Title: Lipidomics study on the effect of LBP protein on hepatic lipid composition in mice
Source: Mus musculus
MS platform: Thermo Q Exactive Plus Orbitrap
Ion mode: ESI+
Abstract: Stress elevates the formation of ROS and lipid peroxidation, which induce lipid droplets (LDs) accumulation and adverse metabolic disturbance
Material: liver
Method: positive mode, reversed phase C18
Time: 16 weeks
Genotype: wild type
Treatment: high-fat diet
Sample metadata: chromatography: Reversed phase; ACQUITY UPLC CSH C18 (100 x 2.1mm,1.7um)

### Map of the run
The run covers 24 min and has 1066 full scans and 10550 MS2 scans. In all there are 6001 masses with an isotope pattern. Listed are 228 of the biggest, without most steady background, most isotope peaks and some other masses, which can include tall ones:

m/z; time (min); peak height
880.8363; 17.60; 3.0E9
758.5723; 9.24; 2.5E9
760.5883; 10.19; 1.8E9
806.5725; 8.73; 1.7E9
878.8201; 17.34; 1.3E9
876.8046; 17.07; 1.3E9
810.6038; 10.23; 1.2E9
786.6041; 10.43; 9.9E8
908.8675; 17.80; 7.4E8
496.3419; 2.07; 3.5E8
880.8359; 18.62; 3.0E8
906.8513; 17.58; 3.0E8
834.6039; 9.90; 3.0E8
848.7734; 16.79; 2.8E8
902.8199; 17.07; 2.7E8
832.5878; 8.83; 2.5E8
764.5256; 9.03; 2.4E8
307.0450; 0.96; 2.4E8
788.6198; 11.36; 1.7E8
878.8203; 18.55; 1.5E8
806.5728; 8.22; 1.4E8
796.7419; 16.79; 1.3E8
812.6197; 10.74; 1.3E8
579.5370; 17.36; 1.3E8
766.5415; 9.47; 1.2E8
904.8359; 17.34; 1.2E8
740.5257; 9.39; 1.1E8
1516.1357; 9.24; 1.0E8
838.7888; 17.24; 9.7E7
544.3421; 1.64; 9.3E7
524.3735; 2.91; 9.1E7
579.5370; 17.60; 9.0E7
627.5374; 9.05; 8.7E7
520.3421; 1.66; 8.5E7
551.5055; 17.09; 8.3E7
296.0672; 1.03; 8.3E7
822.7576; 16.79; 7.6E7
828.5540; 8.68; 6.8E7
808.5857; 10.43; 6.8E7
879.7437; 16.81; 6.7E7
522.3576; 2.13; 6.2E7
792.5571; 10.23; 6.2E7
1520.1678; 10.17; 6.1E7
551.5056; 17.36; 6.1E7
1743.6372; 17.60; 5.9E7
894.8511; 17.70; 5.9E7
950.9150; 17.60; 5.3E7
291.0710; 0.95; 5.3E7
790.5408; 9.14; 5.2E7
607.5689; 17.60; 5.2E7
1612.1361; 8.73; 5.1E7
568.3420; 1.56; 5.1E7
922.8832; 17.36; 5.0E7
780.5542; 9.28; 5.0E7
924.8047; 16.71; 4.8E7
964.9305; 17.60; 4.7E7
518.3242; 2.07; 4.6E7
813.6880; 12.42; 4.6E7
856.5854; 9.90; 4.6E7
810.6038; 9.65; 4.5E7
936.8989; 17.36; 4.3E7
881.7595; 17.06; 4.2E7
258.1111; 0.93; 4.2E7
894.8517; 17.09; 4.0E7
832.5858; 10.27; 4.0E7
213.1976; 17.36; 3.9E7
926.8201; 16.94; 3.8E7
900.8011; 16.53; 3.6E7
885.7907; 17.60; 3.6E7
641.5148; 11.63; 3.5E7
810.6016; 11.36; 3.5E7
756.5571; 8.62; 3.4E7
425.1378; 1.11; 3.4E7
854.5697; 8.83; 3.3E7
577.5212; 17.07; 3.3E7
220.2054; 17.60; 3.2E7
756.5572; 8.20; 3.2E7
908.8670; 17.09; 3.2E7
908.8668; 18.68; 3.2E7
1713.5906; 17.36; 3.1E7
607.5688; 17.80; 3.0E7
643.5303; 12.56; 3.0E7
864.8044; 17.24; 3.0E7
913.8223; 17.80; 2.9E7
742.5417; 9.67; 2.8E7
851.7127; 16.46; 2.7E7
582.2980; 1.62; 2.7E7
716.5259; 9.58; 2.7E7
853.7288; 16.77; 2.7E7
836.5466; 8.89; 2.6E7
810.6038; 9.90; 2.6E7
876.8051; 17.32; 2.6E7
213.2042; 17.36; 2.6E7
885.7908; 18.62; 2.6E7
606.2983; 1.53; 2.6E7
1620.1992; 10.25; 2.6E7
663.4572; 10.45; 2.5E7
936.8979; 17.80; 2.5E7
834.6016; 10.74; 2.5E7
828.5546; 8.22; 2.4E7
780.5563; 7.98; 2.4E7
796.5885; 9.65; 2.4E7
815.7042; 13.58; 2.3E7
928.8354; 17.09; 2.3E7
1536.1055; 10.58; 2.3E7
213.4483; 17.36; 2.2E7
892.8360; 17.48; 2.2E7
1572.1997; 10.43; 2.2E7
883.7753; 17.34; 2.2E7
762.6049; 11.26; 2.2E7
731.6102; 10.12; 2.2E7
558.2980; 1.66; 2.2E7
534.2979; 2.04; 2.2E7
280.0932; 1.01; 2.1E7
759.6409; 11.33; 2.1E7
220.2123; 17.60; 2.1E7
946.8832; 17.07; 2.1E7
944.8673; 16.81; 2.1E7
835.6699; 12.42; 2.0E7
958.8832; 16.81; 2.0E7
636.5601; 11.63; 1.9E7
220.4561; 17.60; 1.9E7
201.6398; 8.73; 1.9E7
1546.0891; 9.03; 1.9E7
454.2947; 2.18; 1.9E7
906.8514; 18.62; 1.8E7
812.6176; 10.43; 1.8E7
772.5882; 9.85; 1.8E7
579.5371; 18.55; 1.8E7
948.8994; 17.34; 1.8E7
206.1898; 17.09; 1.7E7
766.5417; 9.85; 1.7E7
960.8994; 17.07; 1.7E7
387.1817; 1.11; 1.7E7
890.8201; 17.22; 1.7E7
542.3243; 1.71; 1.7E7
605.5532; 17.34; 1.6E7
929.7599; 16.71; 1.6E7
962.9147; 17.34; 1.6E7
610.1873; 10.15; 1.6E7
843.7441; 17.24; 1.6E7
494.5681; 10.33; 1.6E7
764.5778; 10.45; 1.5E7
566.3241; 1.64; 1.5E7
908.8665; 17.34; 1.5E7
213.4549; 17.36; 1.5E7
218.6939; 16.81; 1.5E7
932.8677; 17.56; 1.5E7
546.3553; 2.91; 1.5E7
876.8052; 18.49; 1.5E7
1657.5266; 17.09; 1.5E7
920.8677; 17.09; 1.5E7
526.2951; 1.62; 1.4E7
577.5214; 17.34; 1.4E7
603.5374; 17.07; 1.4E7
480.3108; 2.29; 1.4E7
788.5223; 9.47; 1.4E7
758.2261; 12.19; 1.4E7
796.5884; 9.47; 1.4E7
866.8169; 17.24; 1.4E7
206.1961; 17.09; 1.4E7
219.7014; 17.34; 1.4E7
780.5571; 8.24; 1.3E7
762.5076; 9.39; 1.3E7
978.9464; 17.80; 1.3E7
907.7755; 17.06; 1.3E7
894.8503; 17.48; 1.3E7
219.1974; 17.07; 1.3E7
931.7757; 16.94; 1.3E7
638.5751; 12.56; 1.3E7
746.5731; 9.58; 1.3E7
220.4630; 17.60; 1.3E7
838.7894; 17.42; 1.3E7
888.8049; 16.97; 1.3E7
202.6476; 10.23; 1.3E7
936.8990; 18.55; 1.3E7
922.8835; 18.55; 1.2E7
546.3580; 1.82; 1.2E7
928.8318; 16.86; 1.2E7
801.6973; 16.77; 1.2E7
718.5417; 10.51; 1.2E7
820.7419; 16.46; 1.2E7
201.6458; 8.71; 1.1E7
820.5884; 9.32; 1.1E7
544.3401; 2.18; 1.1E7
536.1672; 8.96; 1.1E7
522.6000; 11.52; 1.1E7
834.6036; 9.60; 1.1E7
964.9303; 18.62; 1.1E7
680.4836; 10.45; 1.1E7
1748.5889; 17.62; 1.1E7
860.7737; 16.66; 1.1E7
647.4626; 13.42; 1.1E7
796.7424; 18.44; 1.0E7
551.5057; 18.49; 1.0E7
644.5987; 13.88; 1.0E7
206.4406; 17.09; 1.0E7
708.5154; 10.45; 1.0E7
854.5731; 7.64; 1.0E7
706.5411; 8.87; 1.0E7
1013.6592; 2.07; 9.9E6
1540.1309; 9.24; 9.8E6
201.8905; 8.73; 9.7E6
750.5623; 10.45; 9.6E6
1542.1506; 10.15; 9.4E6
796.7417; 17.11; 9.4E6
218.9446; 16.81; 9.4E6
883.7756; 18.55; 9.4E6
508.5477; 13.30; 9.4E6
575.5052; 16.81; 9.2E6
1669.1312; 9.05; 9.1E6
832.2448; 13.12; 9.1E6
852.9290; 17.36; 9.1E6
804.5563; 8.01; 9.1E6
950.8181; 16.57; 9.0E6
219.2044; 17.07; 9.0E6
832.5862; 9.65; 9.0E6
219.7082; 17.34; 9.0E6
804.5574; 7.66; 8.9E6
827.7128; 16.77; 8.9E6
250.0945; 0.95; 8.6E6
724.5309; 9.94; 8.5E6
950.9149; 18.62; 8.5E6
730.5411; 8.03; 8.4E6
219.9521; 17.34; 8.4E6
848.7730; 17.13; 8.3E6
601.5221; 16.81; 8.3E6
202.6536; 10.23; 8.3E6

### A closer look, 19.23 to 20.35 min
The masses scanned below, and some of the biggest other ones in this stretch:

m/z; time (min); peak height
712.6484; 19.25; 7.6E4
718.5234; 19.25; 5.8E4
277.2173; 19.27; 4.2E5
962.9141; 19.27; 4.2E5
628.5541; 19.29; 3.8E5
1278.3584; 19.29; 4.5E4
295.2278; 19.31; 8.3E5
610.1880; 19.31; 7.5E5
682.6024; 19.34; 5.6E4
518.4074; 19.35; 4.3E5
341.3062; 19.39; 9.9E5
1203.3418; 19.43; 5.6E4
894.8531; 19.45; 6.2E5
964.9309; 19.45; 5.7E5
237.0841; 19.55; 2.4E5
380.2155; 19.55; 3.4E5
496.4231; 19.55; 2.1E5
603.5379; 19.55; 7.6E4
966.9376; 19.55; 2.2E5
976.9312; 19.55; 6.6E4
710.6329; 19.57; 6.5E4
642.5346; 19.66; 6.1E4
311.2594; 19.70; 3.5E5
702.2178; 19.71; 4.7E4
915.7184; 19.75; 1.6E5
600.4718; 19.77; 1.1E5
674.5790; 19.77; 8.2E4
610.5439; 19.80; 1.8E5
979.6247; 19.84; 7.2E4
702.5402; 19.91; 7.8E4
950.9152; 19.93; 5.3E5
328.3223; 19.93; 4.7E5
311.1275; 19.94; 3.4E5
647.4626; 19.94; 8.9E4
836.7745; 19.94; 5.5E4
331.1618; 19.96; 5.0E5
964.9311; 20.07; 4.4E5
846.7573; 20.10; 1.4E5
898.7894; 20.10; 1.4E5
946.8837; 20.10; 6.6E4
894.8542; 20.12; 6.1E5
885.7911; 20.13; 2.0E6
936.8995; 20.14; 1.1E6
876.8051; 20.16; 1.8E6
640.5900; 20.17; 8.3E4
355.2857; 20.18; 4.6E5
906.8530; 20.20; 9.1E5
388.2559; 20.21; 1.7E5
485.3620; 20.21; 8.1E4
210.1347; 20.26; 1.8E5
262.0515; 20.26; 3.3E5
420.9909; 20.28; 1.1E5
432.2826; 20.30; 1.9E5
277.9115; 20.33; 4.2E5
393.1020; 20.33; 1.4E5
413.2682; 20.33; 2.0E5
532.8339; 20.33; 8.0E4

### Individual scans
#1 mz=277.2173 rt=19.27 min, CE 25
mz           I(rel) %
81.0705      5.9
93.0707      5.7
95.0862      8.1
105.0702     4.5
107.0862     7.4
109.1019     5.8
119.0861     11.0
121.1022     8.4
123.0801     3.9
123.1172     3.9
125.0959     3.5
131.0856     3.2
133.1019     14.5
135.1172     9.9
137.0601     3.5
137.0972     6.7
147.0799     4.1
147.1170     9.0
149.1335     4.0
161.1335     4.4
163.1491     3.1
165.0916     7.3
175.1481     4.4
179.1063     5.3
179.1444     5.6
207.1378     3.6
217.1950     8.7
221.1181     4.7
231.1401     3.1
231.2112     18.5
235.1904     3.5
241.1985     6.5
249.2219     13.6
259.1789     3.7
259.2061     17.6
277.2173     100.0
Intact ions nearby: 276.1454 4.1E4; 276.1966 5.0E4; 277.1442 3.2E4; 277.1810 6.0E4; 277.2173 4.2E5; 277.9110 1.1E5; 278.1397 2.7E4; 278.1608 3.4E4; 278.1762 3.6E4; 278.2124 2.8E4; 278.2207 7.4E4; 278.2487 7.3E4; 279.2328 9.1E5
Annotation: Ion formula C18H29O2+; adduct and structure open.
Assigned peaks:
  277.2173: C18H29O2+ (precursor)
  179.1444: C12H19O+ (C6H10O lost)
  165.0916: C10H13O2+
  163.1491: C12H19+
  161.1335: C12H17+
  149.1335: C11H17+
  147.1170: C11H15+
  137.0972: C9H13O+
  137.0601: C8H9O2+
  135.1172: C10H15+
  133.1019: C10H13+
  131.0856: C10H11+
  123.1172: C9H15+
  121.1022: C9H13+
  119.0861: C9H11+
  109.1019: C8H13+
  107.0862: C8H11+
  105.0702: C8H9+
  95.0862: C7H11+
  93.0707: C7H9+
  81.0705: C6H9+

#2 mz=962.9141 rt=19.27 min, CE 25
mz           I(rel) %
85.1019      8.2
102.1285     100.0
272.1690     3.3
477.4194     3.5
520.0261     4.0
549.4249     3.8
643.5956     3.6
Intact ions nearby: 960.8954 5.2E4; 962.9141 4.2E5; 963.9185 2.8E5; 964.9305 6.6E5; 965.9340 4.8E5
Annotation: Ion formula probably C61H120NO6+.
Assigned peaks:
  85.1019: C6H13+

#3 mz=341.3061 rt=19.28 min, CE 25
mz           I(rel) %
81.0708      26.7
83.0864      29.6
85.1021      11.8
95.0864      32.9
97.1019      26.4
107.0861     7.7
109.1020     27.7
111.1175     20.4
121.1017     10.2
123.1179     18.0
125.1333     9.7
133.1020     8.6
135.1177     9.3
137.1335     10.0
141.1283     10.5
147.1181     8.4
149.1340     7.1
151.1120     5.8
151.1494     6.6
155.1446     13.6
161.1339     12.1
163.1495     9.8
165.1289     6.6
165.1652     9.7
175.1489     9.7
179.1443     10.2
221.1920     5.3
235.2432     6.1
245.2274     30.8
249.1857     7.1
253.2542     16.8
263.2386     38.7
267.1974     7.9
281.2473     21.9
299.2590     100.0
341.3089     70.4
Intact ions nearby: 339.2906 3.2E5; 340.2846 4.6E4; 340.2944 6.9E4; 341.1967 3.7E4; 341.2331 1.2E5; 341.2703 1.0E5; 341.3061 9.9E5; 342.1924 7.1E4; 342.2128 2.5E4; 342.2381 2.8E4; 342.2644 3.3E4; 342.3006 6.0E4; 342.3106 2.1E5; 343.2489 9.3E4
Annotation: Ion formula C21H41O3+; adduct and structure open. Possibly formed in the source.
Assigned peaks:
  341.3089: C21H41O3+ (precursor)
  263.2386: C18H31O+
  253.2542: C17H33O+ (C4H8O2 lost)
  245.2274: C18H29+
  235.2432: C17H31+
  179.1443: C12H19O+
  175.1489: C13H19+
  165.1652: C12H21+
  165.1289: C11H17O+
  163.1495: C12H19+
  161.1339: C12H17+
  155.1446: C10H19O+
  151.1494: C11H19+
  149.1340: C11H17+
  147.1181: C11H15+
  141.1283: C9H17O+
  137.1335: C10H17+
  135.1177: C10H15+
  133.1020: C10H13+
  125.1333: C9H17+
  123.1179: C9H15+
  121.1017: C9H13+
  111.1175: C8H15+
  109.1020: C8H13+
  107.0861: C8H11+
  97.1019: C7H13+
  95.0864: C7H11+
  85.1021: C6H13+
  83.0864: C6H11+
  81.0708: C6H9+

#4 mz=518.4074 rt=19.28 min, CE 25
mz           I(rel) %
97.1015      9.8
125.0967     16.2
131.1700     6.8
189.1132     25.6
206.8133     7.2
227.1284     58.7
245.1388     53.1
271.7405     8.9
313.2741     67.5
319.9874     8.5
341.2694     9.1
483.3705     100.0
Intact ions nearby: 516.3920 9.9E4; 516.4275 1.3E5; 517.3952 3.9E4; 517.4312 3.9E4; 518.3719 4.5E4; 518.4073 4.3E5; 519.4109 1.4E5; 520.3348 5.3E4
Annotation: Ion formula probably C28H56NO7+. This spectrum alone may not be enough to confirm it.

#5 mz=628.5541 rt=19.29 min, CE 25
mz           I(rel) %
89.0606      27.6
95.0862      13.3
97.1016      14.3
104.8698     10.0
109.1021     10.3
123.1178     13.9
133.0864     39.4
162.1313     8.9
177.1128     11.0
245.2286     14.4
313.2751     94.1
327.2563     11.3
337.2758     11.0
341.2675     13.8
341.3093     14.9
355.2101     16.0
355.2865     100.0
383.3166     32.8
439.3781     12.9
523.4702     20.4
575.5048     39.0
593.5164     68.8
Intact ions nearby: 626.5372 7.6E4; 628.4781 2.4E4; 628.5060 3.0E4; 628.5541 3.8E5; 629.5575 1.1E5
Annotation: Ion C37H74NO6+, likely [M+NH4]+ of C37H70O6; structure open. Class: Glycerolipids.
Assigned peaks:
  593.5164: C37H69O5+ (H2O + NH3 lost)
  355.2865: C21H39O4+
  341.3093: C24H39N+•
  337.2758: C21H37O3+
  327.2563: C19H35O4+
  313.2751: C19H37O3+
  245.2286: C18H29+
  123.1178: C9H15+
  109.1021: C8H13+
  97.1016: C7H13+
  95.0862: C7H11+

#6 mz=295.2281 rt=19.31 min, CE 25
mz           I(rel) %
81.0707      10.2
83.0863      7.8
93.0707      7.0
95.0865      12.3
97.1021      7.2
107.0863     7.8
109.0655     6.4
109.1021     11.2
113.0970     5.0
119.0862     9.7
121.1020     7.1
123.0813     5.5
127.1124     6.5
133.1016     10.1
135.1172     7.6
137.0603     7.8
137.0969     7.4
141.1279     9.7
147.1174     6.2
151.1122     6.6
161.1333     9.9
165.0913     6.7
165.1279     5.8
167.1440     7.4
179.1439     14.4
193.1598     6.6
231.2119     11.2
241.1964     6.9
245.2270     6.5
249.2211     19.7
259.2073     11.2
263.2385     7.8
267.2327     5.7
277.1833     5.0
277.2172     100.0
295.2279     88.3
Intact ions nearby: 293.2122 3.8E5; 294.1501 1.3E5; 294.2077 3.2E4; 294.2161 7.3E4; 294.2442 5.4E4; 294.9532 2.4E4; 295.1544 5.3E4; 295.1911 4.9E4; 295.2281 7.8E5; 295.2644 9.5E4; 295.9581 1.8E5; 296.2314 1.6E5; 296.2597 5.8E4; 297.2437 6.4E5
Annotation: Ion C18H31O3+, likely [M+H]+ of C18H30O3; structure open.

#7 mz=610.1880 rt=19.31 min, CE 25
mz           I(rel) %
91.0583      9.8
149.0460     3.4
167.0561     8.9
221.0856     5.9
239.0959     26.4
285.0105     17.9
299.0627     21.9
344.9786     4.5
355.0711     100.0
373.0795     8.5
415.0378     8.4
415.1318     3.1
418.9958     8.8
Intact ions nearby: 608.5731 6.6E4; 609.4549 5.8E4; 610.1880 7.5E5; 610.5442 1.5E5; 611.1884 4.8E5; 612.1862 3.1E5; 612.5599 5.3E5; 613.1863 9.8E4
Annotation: Reads as siloxane background ion.

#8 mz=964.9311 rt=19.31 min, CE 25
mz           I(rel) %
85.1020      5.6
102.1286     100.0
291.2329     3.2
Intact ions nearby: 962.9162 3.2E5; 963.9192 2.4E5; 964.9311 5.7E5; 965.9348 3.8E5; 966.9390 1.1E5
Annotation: Fragments with one fitting formula: 102.1286 C6H16N+, 85.1020 C6H13+.

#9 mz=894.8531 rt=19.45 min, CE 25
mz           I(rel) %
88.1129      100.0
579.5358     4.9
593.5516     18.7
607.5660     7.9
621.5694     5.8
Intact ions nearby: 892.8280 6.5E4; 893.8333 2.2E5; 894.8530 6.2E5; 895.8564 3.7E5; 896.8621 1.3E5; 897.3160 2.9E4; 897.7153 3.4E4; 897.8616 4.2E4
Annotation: Ion formula C56H112NO6+; adduct and structure open. A better scan would help confirm this.

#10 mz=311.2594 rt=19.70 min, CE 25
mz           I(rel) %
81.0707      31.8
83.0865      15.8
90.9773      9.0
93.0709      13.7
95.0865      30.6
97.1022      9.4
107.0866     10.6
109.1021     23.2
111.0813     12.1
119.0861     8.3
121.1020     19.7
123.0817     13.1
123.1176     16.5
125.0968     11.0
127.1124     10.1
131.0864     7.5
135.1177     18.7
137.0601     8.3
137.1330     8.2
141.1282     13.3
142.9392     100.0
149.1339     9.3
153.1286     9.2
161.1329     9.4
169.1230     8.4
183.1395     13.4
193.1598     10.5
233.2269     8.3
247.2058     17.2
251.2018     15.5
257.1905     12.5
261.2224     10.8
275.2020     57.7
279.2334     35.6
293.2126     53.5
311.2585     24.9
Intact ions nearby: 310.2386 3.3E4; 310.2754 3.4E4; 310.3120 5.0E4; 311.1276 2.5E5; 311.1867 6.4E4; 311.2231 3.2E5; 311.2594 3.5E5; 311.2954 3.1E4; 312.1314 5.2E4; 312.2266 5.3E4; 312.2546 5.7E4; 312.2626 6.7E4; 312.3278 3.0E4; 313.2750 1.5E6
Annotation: Ion formula probably C19H35O3+. The spectrum may be mixed.
Assigned peaks:
  311.2585: C19H35O3+ (precursor)
  279.2334: C18H31O2+ (CH4O lost)
  261.2224: C18H29O+
  251.2018: C16H27O2+ (C3H8O lost)
  193.1598: C13H21O+
  183.1395: C11H19O2+
  169.1230: C10H17O2+
  161.1329: C12H17+
  153.1286: C10H17O+
  149.1339: C11H17+
  141.1282: C9H17O+
  137.1330: C10H17+
  137.0601: C8H9O2+
  135.1177: C10H15+
  131.0864: C10H11+
  127.1124: C8H15O+
  125.0968: C8H13O+
  123.1176: C9H15+
  123.0817: C8H11O+
  121.1020: C9H13+
  119.0861: C9H11+
  111.0813: C7H11O+
  109.1021: C8H13+
  107.0866: C8H11+
  97.1022: C7H13+
  95.0865: C7H11+
  93.0709: C7H9+
  83.0865: C6H11+
  81.0707: C6H9+

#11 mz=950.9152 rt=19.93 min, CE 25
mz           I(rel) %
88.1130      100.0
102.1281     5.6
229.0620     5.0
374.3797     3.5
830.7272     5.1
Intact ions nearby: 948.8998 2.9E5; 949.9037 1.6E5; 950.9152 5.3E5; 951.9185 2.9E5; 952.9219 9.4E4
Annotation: Ion formula probably C60H120NO6+.

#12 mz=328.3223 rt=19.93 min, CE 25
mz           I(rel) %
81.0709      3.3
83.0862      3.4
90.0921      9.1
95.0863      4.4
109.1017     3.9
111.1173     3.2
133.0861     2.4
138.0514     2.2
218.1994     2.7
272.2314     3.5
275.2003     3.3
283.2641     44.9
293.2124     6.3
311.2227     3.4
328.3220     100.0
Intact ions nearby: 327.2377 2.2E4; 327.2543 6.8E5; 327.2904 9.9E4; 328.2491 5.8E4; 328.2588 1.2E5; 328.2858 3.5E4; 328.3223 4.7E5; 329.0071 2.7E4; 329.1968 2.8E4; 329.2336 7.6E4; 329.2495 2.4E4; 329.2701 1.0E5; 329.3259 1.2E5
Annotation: Ion formula C20H42NO2+; adduct and structure open.

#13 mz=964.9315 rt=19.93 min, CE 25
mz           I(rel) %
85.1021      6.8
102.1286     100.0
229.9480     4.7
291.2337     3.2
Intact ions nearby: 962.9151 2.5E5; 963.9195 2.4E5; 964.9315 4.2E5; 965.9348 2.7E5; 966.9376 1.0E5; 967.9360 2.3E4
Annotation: Fragments with one fitting formula: 102.1286 C6H16N+, 85.1021 C6H13+.

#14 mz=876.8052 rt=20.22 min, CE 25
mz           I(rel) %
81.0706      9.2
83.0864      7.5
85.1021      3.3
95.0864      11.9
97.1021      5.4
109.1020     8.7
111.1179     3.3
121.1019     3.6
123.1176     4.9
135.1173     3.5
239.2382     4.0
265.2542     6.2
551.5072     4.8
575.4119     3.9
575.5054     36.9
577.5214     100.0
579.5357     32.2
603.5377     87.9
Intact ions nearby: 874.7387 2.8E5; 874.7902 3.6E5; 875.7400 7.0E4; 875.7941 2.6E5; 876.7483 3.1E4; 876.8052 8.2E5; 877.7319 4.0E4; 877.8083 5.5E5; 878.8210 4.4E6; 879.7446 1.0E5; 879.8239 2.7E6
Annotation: Level 3: TG 52:2 | C55H102O6 | [M+NH4]+.
Assigned peaks:
  603.5377: C39H71O4+
  577.5214: C37H69O4+
  551.5072: C35H67O4+
  265.2542: C18H33O+
  239.2382: C16H31O+
  123.1176: C9H15+
  109.1020: C8H13+
  97.1021: C7H13+
  95.0864: C7H11+
  83.0864: C6H11+
  81.0706: C6H9+

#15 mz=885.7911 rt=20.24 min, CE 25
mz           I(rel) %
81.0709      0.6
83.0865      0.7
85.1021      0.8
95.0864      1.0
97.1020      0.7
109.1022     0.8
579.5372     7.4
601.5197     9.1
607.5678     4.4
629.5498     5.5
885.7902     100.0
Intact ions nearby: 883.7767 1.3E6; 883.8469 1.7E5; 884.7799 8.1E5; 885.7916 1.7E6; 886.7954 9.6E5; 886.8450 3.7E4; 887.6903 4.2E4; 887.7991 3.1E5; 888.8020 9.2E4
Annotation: Ion formula probably C55H106NaO6+.
Assigned peaks:
  885.7902: C55H106NaO6+ (precursor)
  607.5678: C37H76NaO4+
  601.5197: C37H70NaO4+
  109.1022: C8H13+
  97.1020: C7H13+
  95.0864: C7H11+
  85.1021: C6H13+
  83.0865: C6H11+
  81.0709: C6H9+

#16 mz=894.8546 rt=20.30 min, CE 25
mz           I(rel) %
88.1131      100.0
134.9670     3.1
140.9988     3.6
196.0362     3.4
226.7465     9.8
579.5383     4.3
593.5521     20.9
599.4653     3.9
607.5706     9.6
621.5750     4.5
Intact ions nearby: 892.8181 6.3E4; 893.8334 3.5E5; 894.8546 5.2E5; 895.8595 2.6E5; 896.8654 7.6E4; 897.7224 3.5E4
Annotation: Ion formula C56H112NO6+; adduct and structure open. Class: Glycerolipids.
Assigned peaks:
  607.5706: C39H75O4+
  579.5383: C37H71O4+

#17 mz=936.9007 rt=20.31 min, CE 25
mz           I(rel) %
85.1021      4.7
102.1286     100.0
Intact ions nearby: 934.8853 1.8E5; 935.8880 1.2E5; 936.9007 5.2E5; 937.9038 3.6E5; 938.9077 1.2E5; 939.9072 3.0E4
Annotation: Ion formula C59H118NO6+; adduct and structure open.
Assigned peaks:
  85.1021: C6H13+

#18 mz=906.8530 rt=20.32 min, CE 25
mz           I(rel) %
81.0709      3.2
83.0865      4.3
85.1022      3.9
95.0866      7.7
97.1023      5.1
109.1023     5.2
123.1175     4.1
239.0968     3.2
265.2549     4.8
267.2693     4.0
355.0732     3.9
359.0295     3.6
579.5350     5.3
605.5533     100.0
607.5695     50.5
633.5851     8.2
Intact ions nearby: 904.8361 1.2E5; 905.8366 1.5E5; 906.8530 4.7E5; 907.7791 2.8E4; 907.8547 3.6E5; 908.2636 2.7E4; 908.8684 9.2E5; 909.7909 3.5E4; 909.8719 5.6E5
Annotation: [M+NH4]+ of TG 54:1, C57H108O6 (rule-based lipid annotation).
Assigned peaks:
  633.5851: C41H77O4+
  607.5695: C39H75O4+
  605.5533: C39H73O4+
  265.2549: C18H33O+
  123.1175: C9H15+
  109.1023: C8H13+
  97.1023: C7H13+
  95.0866: C7H11+
  83.0865: C6H11+

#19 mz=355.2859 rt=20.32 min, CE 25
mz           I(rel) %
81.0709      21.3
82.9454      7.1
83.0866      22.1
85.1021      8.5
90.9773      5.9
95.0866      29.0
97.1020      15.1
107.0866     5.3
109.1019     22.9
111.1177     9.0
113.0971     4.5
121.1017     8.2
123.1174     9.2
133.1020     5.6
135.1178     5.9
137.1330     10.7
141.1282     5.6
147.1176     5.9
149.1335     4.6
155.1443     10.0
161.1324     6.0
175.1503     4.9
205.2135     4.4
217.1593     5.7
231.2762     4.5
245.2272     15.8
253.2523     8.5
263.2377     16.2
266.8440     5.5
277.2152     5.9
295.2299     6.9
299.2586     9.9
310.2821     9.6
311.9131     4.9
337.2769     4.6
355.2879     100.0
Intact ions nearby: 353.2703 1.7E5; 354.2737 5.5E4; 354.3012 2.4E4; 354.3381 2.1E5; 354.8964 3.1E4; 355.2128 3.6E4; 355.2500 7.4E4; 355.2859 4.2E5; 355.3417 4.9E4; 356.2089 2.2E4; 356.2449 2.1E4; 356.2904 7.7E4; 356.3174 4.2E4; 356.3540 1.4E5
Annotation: Ion formula C21H39O4+; adduct and structure open.
Assigned peaks:
  355.2879: C21H39O4+ (precursor)
  337.2769: C21H37O3+ (H2O lost)
  295.2299: C18H31O3+ (C3H8O lost)
  175.1503: C13H19+
  155.1443: C10H19O+
  149.1335: C11H17+
  147.1176: C11H15+
  141.1282: C9H17O+
  137.1330: C10H17+
  135.1178: C10H15+
  133.1020: C10H13+
  123.1174: C9H15+
  121.1017: C9H13+
  113.0971: C7H13O+
  111.1177: C8H15+
  109.1019: C8H13+
  107.0866: C8H11+
  97.1020: C7H13+
  95.0866: C7H11+
  85.1021: C6H13+
  83.0866: C6H11+
  81.0709: C6H9+

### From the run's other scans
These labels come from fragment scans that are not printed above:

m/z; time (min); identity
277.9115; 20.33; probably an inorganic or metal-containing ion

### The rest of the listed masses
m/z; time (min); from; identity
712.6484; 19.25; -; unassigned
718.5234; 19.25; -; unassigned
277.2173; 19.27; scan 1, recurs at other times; C18H29O2+ (perhaps background, or a peak's tail)
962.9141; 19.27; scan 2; tentatively C61H120NO6+
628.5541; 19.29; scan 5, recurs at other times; probably C37H70O6 [M+NH4]+ (perhaps background, or a peak's tail)
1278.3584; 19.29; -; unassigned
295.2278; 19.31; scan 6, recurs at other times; probably C18H30O3 [M+H]+ (perhaps background, or a peak's tail)
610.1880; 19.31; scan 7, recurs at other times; probably a siloxane background ion (perhaps background, or a peak's tail)
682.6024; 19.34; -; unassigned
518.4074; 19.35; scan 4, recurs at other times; tentatively C28H56NO7+ (perhaps background, or a peak's tail)
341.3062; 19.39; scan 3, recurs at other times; C21H41O3+ (perhaps background, or a peak's tail)
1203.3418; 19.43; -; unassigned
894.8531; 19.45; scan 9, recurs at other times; probably C56H112NO6+ (perhaps background, or a peak's tail)
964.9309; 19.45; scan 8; unassigned
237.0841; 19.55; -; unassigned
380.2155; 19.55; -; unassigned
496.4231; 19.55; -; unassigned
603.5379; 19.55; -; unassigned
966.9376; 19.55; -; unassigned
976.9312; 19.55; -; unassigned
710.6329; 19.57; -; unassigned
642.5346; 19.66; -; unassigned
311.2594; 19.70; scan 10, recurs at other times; tentatively C19H35O3+ (the spectrum may be mixed) (perhaps background, or a peak's tail)
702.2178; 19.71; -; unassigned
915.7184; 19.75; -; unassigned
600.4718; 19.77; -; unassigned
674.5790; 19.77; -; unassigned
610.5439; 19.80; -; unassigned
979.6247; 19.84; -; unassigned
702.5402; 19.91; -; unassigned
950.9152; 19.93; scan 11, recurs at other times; tentatively C60H120NO6+ (perhaps background, or a peak's tail)
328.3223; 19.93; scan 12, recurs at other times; probably C20H42NO2+ (perhaps background, or a peak's tail)
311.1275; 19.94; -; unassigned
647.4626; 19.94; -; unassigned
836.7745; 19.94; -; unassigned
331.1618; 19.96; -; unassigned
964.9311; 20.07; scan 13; unassigned
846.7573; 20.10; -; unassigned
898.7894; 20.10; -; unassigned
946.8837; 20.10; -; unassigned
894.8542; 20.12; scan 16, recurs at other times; C56H112NO6+ (perhaps background, or a peak's tail)
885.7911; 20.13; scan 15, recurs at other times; tentatively C55H106NaO6+ (perhaps background, or a peak's tail)
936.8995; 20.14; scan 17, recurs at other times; C59H118NO6+ (perhaps background, or a peak's tail)
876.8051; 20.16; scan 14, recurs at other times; TG 52:2, C55H102O6 [M+NH4]+ (perhaps background, or a peak's tail)
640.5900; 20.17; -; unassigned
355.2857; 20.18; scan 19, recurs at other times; C21H39O4+ (perhaps background, or a peak's tail)
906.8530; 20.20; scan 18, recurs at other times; TG 54:1, C57H108O6 [M+NH4]+ (perhaps background, or a peak's tail)
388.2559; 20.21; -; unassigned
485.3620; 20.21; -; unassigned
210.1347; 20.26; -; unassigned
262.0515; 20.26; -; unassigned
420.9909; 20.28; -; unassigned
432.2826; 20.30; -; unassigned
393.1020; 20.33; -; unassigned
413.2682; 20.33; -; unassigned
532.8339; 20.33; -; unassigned